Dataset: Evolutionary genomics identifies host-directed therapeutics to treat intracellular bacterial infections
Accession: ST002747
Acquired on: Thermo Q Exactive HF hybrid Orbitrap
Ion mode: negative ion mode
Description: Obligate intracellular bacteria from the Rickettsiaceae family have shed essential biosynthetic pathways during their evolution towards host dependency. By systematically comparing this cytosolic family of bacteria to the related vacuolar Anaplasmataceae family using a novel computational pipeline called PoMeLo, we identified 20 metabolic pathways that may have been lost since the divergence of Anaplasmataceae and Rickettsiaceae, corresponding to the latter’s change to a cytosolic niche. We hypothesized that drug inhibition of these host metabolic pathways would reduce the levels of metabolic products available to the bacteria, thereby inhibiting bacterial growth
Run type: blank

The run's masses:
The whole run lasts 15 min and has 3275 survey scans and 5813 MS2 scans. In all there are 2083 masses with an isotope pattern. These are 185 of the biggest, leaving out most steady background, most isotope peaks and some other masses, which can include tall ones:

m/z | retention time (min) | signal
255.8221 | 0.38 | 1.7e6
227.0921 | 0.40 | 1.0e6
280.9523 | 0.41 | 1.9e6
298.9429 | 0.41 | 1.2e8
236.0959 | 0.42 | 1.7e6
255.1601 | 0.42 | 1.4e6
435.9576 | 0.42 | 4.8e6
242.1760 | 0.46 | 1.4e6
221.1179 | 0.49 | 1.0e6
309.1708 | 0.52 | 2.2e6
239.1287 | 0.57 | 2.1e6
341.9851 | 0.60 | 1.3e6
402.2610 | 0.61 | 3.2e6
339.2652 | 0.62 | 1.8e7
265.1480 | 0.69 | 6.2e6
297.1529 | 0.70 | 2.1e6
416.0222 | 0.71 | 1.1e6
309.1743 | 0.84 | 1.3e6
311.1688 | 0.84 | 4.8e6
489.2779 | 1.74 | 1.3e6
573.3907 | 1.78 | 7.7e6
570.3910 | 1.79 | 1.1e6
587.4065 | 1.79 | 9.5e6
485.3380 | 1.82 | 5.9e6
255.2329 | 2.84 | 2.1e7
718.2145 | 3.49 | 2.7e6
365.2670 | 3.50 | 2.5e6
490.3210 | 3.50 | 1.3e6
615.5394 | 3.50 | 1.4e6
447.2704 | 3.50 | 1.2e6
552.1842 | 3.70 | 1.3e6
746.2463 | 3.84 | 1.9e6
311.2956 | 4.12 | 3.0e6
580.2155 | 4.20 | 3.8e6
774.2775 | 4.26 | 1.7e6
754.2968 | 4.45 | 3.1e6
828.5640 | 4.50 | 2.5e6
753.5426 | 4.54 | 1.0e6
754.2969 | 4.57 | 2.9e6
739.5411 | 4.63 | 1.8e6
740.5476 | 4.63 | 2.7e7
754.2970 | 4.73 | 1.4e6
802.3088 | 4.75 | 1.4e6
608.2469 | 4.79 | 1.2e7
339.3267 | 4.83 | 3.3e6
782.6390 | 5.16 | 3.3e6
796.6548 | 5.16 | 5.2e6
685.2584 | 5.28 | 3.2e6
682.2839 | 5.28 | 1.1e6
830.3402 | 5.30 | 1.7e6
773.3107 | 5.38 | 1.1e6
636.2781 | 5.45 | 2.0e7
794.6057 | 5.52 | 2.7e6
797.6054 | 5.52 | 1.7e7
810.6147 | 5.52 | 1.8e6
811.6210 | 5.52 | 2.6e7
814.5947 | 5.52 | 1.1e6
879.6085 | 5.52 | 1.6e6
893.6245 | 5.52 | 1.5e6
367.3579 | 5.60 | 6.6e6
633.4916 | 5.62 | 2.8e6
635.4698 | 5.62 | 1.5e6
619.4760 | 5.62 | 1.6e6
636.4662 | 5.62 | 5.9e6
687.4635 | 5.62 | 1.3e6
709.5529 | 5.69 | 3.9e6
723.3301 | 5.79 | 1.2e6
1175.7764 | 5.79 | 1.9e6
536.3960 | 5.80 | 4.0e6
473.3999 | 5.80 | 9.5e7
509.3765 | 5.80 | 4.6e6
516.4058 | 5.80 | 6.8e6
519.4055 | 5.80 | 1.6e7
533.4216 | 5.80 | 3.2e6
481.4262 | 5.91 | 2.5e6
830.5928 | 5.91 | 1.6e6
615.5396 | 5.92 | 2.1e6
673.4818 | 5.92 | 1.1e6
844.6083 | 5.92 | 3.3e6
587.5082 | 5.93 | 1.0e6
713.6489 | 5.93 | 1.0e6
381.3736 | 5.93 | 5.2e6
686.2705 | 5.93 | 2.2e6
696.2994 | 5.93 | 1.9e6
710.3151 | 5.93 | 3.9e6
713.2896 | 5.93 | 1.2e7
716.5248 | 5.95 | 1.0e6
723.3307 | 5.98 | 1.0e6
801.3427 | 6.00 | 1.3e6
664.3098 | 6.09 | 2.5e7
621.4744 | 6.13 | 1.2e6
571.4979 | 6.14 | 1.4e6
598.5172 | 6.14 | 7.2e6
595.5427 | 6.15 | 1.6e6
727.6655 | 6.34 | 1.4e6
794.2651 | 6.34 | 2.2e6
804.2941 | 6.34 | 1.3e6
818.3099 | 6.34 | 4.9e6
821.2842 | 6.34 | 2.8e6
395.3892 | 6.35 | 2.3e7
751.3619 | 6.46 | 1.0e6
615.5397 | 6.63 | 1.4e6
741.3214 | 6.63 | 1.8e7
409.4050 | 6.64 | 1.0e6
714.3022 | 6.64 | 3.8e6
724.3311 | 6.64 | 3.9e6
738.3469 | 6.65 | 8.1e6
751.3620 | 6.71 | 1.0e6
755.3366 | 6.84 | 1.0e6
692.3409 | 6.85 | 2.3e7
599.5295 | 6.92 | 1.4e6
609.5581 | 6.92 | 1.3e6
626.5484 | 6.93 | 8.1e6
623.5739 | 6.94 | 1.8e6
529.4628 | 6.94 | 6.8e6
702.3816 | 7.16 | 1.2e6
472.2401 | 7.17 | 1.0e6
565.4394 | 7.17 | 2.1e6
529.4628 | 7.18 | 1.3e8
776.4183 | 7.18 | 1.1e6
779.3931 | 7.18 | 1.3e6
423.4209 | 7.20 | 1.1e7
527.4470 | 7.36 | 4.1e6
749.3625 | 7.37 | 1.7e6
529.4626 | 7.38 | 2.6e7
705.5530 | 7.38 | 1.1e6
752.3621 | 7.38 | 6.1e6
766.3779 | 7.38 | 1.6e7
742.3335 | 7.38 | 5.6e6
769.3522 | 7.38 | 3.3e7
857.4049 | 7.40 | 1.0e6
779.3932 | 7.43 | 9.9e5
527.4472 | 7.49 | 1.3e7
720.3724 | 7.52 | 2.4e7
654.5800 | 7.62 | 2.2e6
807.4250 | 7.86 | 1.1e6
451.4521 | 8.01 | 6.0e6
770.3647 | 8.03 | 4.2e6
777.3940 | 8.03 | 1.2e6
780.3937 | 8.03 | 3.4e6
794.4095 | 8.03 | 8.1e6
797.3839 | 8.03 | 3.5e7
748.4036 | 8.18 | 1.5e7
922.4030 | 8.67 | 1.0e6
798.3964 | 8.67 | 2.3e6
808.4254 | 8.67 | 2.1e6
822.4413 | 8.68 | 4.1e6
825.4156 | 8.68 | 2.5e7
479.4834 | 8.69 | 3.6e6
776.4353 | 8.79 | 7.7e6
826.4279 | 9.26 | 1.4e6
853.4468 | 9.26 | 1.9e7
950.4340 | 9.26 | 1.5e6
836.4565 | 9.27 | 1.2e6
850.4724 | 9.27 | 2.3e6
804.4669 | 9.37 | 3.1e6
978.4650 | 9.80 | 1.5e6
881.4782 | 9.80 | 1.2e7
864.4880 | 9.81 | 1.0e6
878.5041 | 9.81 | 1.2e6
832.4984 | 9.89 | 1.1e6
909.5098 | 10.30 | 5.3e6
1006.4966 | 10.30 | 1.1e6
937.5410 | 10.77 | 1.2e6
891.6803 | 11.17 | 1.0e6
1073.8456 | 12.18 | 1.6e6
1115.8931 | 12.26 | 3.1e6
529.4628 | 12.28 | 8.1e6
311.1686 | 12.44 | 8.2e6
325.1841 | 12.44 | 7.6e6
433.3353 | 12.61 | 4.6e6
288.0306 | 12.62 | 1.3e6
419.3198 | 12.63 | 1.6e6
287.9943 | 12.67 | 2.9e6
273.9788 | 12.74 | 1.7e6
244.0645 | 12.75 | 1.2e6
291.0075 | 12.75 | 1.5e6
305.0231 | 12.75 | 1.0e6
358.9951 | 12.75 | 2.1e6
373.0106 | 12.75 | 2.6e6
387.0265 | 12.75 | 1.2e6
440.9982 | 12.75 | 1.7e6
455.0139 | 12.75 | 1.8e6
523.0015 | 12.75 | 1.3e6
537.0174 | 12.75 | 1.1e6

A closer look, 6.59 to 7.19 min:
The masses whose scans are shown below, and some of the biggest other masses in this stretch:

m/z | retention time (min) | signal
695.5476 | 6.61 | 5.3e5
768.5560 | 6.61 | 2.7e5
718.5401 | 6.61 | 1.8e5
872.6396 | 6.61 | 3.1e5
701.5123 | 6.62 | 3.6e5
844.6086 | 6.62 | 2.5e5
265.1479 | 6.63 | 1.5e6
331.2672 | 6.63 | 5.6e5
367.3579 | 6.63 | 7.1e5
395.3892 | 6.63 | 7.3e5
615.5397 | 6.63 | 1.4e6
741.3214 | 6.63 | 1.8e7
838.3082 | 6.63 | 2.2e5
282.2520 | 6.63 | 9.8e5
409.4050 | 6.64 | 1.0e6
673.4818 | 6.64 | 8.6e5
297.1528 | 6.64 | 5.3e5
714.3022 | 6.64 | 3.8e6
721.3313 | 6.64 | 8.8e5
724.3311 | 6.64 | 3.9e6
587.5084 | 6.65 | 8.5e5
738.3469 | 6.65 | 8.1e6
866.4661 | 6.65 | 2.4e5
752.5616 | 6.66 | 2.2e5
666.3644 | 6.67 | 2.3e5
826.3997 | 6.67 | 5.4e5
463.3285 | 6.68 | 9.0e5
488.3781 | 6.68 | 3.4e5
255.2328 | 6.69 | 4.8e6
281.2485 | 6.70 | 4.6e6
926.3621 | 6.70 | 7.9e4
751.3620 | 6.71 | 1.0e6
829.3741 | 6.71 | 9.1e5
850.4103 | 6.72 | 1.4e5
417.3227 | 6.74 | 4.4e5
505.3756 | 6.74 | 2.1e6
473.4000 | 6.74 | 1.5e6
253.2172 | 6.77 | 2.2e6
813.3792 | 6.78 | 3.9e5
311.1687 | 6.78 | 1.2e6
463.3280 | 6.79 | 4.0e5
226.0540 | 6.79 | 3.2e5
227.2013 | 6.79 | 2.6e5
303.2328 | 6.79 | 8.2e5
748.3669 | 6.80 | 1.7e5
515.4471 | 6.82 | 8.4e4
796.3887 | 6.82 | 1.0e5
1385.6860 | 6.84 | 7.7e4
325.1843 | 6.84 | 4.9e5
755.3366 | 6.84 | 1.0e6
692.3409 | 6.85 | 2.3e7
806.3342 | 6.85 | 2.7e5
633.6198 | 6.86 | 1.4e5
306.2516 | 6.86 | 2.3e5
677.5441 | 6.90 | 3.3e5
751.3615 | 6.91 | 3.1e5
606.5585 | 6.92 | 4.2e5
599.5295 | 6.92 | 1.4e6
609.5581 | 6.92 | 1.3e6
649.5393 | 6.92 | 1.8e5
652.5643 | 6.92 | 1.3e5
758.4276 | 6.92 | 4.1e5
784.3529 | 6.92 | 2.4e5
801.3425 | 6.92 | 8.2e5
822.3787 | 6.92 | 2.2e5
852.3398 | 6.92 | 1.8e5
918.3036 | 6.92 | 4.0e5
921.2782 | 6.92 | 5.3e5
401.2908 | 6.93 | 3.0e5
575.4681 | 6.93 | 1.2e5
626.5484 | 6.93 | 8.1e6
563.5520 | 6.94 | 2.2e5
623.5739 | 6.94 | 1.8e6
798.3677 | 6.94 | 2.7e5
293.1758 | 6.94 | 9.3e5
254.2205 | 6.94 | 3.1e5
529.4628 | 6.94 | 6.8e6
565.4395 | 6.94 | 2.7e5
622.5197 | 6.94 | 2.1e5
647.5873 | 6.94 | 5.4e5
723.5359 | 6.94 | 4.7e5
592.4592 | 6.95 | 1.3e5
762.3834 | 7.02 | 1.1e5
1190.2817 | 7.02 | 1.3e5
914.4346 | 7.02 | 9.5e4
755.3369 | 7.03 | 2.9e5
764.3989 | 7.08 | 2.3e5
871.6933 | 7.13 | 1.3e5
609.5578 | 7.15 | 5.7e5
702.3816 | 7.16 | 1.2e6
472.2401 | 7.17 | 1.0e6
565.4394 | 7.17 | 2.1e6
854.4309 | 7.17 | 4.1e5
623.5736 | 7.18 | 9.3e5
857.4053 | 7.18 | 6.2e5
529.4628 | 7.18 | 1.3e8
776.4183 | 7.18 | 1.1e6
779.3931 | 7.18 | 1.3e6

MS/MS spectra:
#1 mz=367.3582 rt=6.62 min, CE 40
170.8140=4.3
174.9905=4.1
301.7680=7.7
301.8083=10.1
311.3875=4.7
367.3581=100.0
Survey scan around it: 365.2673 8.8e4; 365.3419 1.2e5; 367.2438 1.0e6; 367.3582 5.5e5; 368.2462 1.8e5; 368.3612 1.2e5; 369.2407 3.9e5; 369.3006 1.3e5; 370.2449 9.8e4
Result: Tentative composition C24H47O2-. The spectrum may be mixed.

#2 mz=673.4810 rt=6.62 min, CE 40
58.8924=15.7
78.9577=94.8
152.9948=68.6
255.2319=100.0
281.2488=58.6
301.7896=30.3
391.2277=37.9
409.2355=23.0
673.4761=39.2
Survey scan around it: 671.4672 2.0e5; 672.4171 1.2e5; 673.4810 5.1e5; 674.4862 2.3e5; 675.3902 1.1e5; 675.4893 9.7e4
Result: phosphatidic acid; PA 16:0_18:1; C37H71O8P; [M-H]-. Chain lengths come from the fragments; sn-positions and double-bond positions are open.
Peaks: 673.4761: C37H70O8P- (precursor); 409.2355: C19H38O7P-; 281.2488: C18H33O2-

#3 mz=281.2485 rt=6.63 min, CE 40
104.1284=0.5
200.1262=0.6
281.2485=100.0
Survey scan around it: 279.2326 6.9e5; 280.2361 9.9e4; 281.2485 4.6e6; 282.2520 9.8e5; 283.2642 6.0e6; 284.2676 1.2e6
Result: Tentative composition C18H33O2-. A better scan would help confirm this.

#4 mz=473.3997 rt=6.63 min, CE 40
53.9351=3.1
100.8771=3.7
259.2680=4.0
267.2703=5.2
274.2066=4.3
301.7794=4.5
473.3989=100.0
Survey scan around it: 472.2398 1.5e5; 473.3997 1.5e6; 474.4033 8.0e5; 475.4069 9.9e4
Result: Tentative composition C31H53O3-.

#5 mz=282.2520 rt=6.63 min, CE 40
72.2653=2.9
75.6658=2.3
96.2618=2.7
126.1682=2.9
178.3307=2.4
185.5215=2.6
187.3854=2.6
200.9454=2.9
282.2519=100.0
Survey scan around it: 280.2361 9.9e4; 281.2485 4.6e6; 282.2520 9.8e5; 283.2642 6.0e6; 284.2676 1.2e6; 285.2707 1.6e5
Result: Tentative composition C18H33O2-. The selected precursor is its M+1 isotope peak.

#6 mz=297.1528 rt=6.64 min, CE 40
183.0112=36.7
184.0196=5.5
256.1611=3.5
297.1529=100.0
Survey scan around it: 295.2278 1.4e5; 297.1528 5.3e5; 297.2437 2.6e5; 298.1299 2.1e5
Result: Likely formula C16H26O3S ([M-H]-, ion C16H25O3S-). Class: Benzene and substituted derivatives. A better scan would help confirm this.
Peaks: 297.1529: C16H25O3S- (precursor); 184.0196: C8H8O3S-•; 183.0112: C8H7O3S-
Structure candidates for C16H26O3S [M-H]-, most likely first: 4-decan-3-ylbenzenesulfonic acid, CCCCCCCC(CC)c1ccc(S(=O)(=O)O)cc1: 0.17; 4-decan-2-ylbenzenesulfonic acid, CCCCCCCCC(C)c1ccc(S(=O)(=O)O)cc1: 0.06; 4-decylbenzenesulfonic acid, CCCCCCCCCCc1ccc(S(=O)(=O)O)cc1: 0.04; 4-decan-5-ylbenzenesulfonic acid, CCCCCC(CCCC)c1ccc(S(=O)(=O)O)cc1: 0.04; C10-LAS, CCCCCCC(CCC)c1ccc(S(=O)(=O)O)cc1: 0.03; not listed: 0.66

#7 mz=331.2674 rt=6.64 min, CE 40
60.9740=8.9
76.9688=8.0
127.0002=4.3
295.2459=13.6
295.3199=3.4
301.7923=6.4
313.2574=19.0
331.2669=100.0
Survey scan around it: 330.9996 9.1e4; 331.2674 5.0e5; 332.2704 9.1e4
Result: Losses from the precursor: H2O to 313.2574, 2 H2O to 295.2459.

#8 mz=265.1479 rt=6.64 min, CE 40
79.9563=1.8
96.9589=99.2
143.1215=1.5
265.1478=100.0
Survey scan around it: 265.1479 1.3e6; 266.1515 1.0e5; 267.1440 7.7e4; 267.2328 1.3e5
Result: Tentative composition C12H25O4S-.

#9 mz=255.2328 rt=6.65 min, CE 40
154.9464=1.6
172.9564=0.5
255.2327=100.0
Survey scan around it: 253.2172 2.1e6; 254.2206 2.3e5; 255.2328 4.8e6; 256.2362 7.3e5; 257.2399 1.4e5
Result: Tentative composition C16H31O2-. A better scan would help confirm this.

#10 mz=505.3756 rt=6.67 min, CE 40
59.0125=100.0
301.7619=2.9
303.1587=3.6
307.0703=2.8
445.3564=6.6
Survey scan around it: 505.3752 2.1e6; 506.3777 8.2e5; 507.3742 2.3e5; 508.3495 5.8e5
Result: Ranked ion formulas (unconfirmed): C28H49N4O4-, score 0.49.

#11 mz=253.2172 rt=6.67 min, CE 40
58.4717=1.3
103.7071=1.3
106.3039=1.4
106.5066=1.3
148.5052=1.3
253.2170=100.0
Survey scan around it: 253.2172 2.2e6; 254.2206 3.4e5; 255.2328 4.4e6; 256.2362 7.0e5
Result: Tentative composition C16H29O2-. A better scan would help confirm this.

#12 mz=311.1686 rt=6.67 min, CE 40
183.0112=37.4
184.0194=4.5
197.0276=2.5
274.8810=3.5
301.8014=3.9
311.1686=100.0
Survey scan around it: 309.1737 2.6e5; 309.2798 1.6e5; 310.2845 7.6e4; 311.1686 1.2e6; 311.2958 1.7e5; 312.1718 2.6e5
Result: [M-H]- of C17H28O3S; a weak lead is C11-LAS, CCCCCCC(CCCC)c1ccc(S(=O)(=O)O)cc1 or something close to it. A better scan would help confirm this.
Peaks: 311.1686: C17H27O3S- (precursor); 197.0276: C9H9O3S-; 184.0194: C8H8O3S-•; 183.0112: C8H7O3S-
Structure candidates for C17H28O3S [M-H]-, most likely first: C11-LAS, CCCCCCC(CCCC)c1ccc(S(=O)(=O)O)cc1: 0.17; 4-undecan-3-ylbenzenesulfonic acid, CCCCCCCCC(CC)c1ccc(S(=O)(=O)O)cc1: 0.12; 4-undecylbenzenesulfonic acid, CCCCCCCCCCCc1ccc(S(=O)(=O)O)cc1: 0.06; not listed: 0.65

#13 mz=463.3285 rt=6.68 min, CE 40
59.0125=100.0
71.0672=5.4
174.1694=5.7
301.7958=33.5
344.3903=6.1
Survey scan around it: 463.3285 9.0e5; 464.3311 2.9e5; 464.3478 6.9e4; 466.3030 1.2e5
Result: Tentative composition C24H47O8-. A better scan would help confirm this.

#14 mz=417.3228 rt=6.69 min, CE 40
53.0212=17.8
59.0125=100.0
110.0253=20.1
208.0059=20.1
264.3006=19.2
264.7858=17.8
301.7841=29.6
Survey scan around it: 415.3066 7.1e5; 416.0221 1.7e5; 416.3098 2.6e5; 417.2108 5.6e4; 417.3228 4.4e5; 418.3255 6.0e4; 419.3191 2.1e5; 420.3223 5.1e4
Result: Tentative composition C23H45O6-. A better scan would help confirm this. Much of the strong signal is not assigned to this ion.

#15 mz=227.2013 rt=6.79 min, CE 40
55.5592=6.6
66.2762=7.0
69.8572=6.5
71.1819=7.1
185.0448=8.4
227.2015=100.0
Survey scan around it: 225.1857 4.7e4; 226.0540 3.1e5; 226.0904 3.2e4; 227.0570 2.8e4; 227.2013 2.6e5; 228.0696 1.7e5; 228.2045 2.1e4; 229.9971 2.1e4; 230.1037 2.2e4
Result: Tentative composition C14H27O2-. A better scan would help confirm this.

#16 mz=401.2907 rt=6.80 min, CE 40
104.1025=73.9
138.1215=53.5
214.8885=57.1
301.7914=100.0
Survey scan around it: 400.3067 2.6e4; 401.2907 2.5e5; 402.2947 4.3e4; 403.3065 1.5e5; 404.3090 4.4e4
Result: Tentative composition C22H41O6-. Much of the strong signal is not assigned to this ion.

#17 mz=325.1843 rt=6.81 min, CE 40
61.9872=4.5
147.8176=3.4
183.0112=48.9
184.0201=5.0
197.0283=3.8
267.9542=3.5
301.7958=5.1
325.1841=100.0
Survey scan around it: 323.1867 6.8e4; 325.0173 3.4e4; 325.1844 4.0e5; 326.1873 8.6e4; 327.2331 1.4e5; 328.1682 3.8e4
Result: Ion formula C18H29O3S-; adduct and structure open. A better scan would help confirm this.

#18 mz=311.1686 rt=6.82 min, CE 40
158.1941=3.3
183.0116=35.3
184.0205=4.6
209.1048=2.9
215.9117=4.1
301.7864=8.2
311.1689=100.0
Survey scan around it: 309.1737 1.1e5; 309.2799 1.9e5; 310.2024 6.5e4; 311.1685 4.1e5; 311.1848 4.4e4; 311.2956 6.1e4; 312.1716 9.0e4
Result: [M-H]- of C17H28O3S; a weak lead is C11-LAS, CCCCCCC(CCCC)c1ccc(S(=O)(=O)O)cc1 or something close to it. A better scan would help confirm this.
Peaks: 311.1689: C17H27O3S- (precursor); 184.0205: C8H8O3S-•; 183.0116: C8H7O3S-
Structure candidates for C17H28O3S [M-H]-, most likely first: C11-LAS, CCCCCCC(CCCC)c1ccc(S(=O)(=O)O)cc1: 0.17; 4-undecan-3-ylbenzenesulfonic acid, CCCCCCCCC(CC)c1ccc(S(=O)(=O)O)cc1: 0.12; 4-undecylbenzenesulfonic acid, CCCCCCCCCCCc1ccc(S(=O)(=O)O)cc1: 0.06; not listed: 0.65

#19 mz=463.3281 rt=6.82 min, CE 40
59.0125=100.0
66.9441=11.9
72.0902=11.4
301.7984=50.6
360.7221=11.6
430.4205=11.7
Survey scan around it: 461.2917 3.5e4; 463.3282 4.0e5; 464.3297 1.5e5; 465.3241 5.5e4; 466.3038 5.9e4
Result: Tentative composition C24H47O8-. A better scan would help confirm this.

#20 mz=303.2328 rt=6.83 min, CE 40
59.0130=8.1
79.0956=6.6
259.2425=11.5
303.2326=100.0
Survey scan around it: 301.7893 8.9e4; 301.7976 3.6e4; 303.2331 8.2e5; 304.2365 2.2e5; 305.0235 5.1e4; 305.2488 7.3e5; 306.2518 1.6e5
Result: Likely formula C20H32O2 ([M-H]-, ion C20H31O2-). Class: Fatty Acyls.
Peaks: 303.2326: C20H31O2- (precursor); 259.2425: C19H31- (CO2 lost); 59.0130: C2H3O2-

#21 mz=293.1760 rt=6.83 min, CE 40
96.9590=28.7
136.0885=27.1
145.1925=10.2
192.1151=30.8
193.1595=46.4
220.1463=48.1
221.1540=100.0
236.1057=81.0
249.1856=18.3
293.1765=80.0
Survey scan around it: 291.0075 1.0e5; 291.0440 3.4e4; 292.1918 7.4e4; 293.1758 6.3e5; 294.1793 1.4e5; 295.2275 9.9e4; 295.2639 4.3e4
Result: Precursor ion composition C17H25O4-; no structure assigned.
Peaks: 293.1765: C17H25O4- (precursor); 249.1856: C16H25O2- (CO2 lost); 236.1057: C13H16O4-•; 221.1540: C14H21O2- (C3H4O2 lost); 220.1463: C14H20O2-•; 193.1595: C13H21O-; 192.1151: C12H16O2-•; 136.0885: C9H12O-•

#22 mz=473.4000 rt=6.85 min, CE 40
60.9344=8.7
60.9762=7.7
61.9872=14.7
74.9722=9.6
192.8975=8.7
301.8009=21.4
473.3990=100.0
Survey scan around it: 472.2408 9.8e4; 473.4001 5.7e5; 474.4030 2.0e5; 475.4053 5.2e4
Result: Tentative composition C31H53O3-. A better scan would help confirm this.

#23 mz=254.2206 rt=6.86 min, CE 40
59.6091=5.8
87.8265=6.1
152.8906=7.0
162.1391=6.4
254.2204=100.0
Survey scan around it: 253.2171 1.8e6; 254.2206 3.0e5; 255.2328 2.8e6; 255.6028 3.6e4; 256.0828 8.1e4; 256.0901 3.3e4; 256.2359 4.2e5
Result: Tentative composition C16H29O2-. The selected precursor is its M+1 isotope peak.

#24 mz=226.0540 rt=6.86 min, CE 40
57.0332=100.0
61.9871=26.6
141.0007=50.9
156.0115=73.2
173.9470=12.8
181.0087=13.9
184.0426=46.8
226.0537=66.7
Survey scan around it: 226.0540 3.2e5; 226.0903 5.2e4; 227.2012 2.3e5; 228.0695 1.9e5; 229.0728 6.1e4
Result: Tentative composition C10H12NO3S-. The call may need more than this one scan.

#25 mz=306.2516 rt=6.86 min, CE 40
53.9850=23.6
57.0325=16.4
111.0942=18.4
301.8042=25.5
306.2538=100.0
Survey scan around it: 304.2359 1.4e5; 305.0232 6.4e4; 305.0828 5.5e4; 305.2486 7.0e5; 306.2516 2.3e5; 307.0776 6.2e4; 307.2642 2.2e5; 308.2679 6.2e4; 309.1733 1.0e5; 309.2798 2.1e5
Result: Tentative composition C20H33O2-. The selected precursor is its M+1 isotope peak.

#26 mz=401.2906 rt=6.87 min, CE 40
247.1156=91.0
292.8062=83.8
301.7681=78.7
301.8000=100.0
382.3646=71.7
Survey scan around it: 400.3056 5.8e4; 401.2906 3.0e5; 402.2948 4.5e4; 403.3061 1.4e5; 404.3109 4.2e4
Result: Tentative composition C22H41O6-. Much of the strong signal is not assigned to this ion.

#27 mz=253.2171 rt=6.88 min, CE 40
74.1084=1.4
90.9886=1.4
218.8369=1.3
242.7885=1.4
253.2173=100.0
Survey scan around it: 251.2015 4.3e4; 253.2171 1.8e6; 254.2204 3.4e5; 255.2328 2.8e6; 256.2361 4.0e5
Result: Tentative composition C16H29O2-. A better scan would help confirm this.

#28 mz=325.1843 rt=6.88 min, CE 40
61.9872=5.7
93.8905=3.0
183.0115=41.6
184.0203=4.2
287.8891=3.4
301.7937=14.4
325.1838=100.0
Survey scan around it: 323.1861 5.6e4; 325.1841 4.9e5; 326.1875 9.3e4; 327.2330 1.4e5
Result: Ion formula C18H29O3S-; adduct and structure open. Class: Benzene and substituted derivatives.
Peaks: 325.1838: C18H29O3S- (precursor); 184.0203: C8H8O3S-•; 183.0115: C8H7O3S-

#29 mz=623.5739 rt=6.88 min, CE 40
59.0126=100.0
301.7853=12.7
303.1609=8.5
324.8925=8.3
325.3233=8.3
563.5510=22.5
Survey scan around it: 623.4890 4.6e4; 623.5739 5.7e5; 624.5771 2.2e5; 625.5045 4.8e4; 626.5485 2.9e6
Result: Tentative composition C38H75N2O4-. A better scan would help confirm this.

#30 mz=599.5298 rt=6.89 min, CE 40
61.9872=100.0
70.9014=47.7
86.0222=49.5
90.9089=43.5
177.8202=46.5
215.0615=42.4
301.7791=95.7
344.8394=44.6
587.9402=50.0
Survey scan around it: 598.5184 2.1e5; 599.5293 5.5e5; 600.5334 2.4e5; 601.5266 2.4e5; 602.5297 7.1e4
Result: Appears at about the same time as scan 29, and together they fit one molecule, C36H72N2O2, as [M+CH3COO]- there and [M+Cl]- here. Going by this scan only: Likely inorganic or metal-containing ion.

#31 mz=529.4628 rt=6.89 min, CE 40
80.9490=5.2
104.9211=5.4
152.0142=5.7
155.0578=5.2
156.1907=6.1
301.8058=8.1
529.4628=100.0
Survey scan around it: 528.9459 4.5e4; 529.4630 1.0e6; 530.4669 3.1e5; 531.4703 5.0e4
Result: Tentative composition C35H61O3-. A better scan would help confirm this.

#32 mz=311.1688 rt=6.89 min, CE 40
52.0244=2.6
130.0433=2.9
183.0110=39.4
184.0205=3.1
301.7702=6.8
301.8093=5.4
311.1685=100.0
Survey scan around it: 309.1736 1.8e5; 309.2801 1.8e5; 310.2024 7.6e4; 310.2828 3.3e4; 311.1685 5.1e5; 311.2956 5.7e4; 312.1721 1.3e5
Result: Tentative composition C17H27O3S-. A better scan would help confirm this.

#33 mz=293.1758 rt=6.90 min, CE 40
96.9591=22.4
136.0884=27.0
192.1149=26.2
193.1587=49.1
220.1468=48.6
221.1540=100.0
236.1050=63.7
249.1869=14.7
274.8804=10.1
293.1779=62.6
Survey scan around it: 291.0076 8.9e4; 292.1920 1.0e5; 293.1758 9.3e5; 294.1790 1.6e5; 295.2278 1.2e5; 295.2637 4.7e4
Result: Losses from the precursor: CO2 to 249.1869.

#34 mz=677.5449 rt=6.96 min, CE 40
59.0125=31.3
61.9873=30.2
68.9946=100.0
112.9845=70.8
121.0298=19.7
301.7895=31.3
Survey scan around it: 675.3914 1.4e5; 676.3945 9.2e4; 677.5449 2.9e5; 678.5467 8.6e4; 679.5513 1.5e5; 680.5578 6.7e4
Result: Tentative composition C38H74N2NaO6-. This ion alone may not settle the call.

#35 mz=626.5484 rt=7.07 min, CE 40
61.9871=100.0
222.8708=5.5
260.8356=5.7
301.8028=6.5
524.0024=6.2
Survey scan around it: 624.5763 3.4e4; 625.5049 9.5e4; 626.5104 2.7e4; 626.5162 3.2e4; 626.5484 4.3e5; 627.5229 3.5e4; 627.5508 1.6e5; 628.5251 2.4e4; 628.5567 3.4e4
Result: Appears at about the same time as scan 29, and together they fit one molecule, C36H72N2O2, as [M+CH3COO]- there and [M+NO3]- here. Without that clue: Likely inorganic or metal-containing ion.

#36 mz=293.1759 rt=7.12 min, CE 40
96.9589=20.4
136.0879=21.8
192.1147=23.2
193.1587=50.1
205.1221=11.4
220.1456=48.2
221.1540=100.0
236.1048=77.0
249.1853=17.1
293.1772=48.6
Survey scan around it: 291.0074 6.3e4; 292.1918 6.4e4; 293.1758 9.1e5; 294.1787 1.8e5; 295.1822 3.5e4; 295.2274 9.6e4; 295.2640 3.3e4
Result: Tentative composition C17H25O4-. The call may need more than this one scan.
Peaks: 293.1772: C17H25O4- (precursor); 249.1853: C16H25O2- (CO2 lost); 236.1048: C13H16O4-•; 221.1540: C14H21O2- (C3H4O2 lost); 192.1147: C12H16O2-•

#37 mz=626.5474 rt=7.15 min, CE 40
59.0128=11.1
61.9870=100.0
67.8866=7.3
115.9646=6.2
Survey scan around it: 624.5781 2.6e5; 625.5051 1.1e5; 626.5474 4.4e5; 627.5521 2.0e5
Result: This mass peaks at the same time as that of scan 29, and together they fit one molecule, C36H72N2O2, as [M+CH3COO]- there and [M+NO3]- here. From this scan alone: Likely inorganic or metal-containing ion.

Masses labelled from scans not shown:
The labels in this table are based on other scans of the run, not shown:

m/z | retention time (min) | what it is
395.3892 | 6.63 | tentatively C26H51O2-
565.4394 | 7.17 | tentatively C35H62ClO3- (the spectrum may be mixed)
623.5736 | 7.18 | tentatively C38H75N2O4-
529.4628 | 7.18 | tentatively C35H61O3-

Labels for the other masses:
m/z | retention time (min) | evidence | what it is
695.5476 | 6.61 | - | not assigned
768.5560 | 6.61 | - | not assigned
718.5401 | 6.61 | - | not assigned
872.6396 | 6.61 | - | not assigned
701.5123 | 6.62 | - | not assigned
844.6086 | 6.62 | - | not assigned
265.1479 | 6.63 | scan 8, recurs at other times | tentatively C12H25O4S- (perhaps background, or a peak's tail)
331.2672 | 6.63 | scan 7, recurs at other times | not assigned (perhaps background, or a peak's tail)
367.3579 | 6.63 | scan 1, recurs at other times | tentatively C24H47O2- (the spectrum may be mixed) (perhaps background, or a peak's tail)
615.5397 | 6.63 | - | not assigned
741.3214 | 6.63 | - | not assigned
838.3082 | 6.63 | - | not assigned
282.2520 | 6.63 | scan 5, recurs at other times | perhaps an isotope peak of C18H33O2- (perhaps background, or a peak's tail)
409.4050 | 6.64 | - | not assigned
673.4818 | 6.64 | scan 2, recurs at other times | PA 16:0_18:1, C37H71O8P [M-H]- (perhaps background, or a peak's tail)
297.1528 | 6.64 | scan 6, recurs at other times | probably C16H26O3S [M-H]- (perhaps background, or a peak's tail)
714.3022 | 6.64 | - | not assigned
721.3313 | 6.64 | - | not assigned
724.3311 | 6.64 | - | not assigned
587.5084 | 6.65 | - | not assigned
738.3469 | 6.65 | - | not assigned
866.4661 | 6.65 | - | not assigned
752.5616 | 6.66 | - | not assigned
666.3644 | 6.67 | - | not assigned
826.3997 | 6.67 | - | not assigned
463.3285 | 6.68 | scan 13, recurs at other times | tentatively C24H47O8- (perhaps background, or a peak's tail)
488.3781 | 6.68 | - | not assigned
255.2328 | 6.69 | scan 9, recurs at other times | tentatively C16H31O2- (perhaps background, or a peak's tail)
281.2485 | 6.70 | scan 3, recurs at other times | tentatively C18H33O2- (perhaps background, or a peak's tail)
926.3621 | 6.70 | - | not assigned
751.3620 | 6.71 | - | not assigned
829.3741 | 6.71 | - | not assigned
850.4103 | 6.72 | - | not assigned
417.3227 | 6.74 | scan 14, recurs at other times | tentatively C23H45O6- (the spectrum may be mixed) (perhaps background, or a peak's tail)
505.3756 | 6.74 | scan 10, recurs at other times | not assigned (perhaps background, or a peak's tail)
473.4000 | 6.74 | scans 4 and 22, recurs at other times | tentatively C31H53O3- (perhaps background, or a peak's tail)
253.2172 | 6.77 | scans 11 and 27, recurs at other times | tentatively C16H29O2- (perhaps background, or a peak's tail)
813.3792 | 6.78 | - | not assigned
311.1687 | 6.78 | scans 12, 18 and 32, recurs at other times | tentatively C11-LAS or an isomer, C17H28O3S [M-H]-, usually a lab contaminant (perhaps background, or a peak's tail)
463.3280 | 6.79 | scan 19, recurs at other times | tentatively C24H47O8- (perhaps background, or a peak's tail)
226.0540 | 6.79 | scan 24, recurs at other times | tentatively C10H12NO3S- (perhaps background, or a peak's tail)
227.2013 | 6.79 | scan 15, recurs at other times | tentatively C14H27O2- (perhaps background, or a peak's tail)
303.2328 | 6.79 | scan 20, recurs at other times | probably C20H32O2 [M-H]- (perhaps background, or a peak's tail)
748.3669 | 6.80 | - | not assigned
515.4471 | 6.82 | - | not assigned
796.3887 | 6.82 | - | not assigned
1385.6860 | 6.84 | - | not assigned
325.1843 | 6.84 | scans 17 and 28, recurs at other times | probably C18H29O3S- (perhaps background, or a peak's tail)
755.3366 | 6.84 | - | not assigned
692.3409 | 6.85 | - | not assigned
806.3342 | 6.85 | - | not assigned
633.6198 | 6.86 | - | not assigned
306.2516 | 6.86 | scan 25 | perhaps an isotope peak of C20H33O2-
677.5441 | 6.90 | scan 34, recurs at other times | tentatively C38H74N2NaO6- (perhaps background, or a peak's tail)
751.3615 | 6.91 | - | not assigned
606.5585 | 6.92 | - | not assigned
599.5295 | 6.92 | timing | probably [M+Cl]- of the molecule that gives 623.5739 (tentatively C36H72N2O2)
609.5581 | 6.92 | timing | probably [M+HCOO]- of the molecule that gives 623.5739 (tentatively C36H72N2O2)
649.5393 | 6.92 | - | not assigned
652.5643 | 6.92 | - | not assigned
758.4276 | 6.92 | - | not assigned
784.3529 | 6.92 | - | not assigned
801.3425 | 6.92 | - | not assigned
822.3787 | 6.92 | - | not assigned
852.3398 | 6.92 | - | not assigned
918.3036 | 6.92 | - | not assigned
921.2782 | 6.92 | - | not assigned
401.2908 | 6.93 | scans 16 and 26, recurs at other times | tentatively C22H41O6- (the spectrum may be mixed) (perhaps background, or a peak's tail)
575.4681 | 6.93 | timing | probably [M+HCOO]- of the molecule that gives 529.4628 (tentatively C35H62O3)
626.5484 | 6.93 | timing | probably [M+NO3]- of the molecule that gives 623.5739 (tentatively C36H72N2O2)
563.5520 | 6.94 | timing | probably [M-H]- of the molecule that gives 623.5739 (tentatively C36H72N2O2)
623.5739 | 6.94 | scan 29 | tentatively C38H75N2O4-, which with 563.5520, 609.5581, 599.5295 and 626.5484 fits [M+CH3COO]- of C36H72N2O2
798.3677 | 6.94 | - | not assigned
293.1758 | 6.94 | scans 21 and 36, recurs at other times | C17H25O4- (perhaps background, or a peak's tail)
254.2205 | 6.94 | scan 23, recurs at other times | perhaps an isotope peak of C16H29O2- (perhaps background, or a peak's tail)
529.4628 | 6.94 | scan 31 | tentatively C35H61O3-, which with 575.4681, 565.4395 and 592.4592 fits [M-H]- of C35H62O3
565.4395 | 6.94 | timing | probably [M+Cl]- of the molecule that gives 529.4628 (tentatively C35H62O3)
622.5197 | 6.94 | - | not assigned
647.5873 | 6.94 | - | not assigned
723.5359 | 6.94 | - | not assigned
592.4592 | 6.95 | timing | probably [M+NO3]- of the molecule that gives 529.4628 (tentatively C35H62O3)
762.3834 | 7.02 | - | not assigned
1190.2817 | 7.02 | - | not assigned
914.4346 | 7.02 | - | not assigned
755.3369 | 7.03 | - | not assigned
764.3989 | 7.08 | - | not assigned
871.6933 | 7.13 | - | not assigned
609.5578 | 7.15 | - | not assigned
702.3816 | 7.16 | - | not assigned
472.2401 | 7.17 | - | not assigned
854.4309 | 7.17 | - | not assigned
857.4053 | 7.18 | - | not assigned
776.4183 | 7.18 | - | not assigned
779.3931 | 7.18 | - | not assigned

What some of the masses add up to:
- At 6.94 min, 5 masses probably come from one molecule, C36H72N2O2: 623.5739 [M+CH3COO]-, 563.5520 [M-H]-, 609.5581 [M+HCOO]-, 599.5295 [M+Cl]- and 626.5484 [M+NO3]-.
- At 6.94 min, 4 masses probably come from one molecule, C35H62O3: 529.4628 [M-H]-, 575.4681 [M+HCOO]-, 565.4395 [M+Cl]- and 592.4592 [M+NO3]-.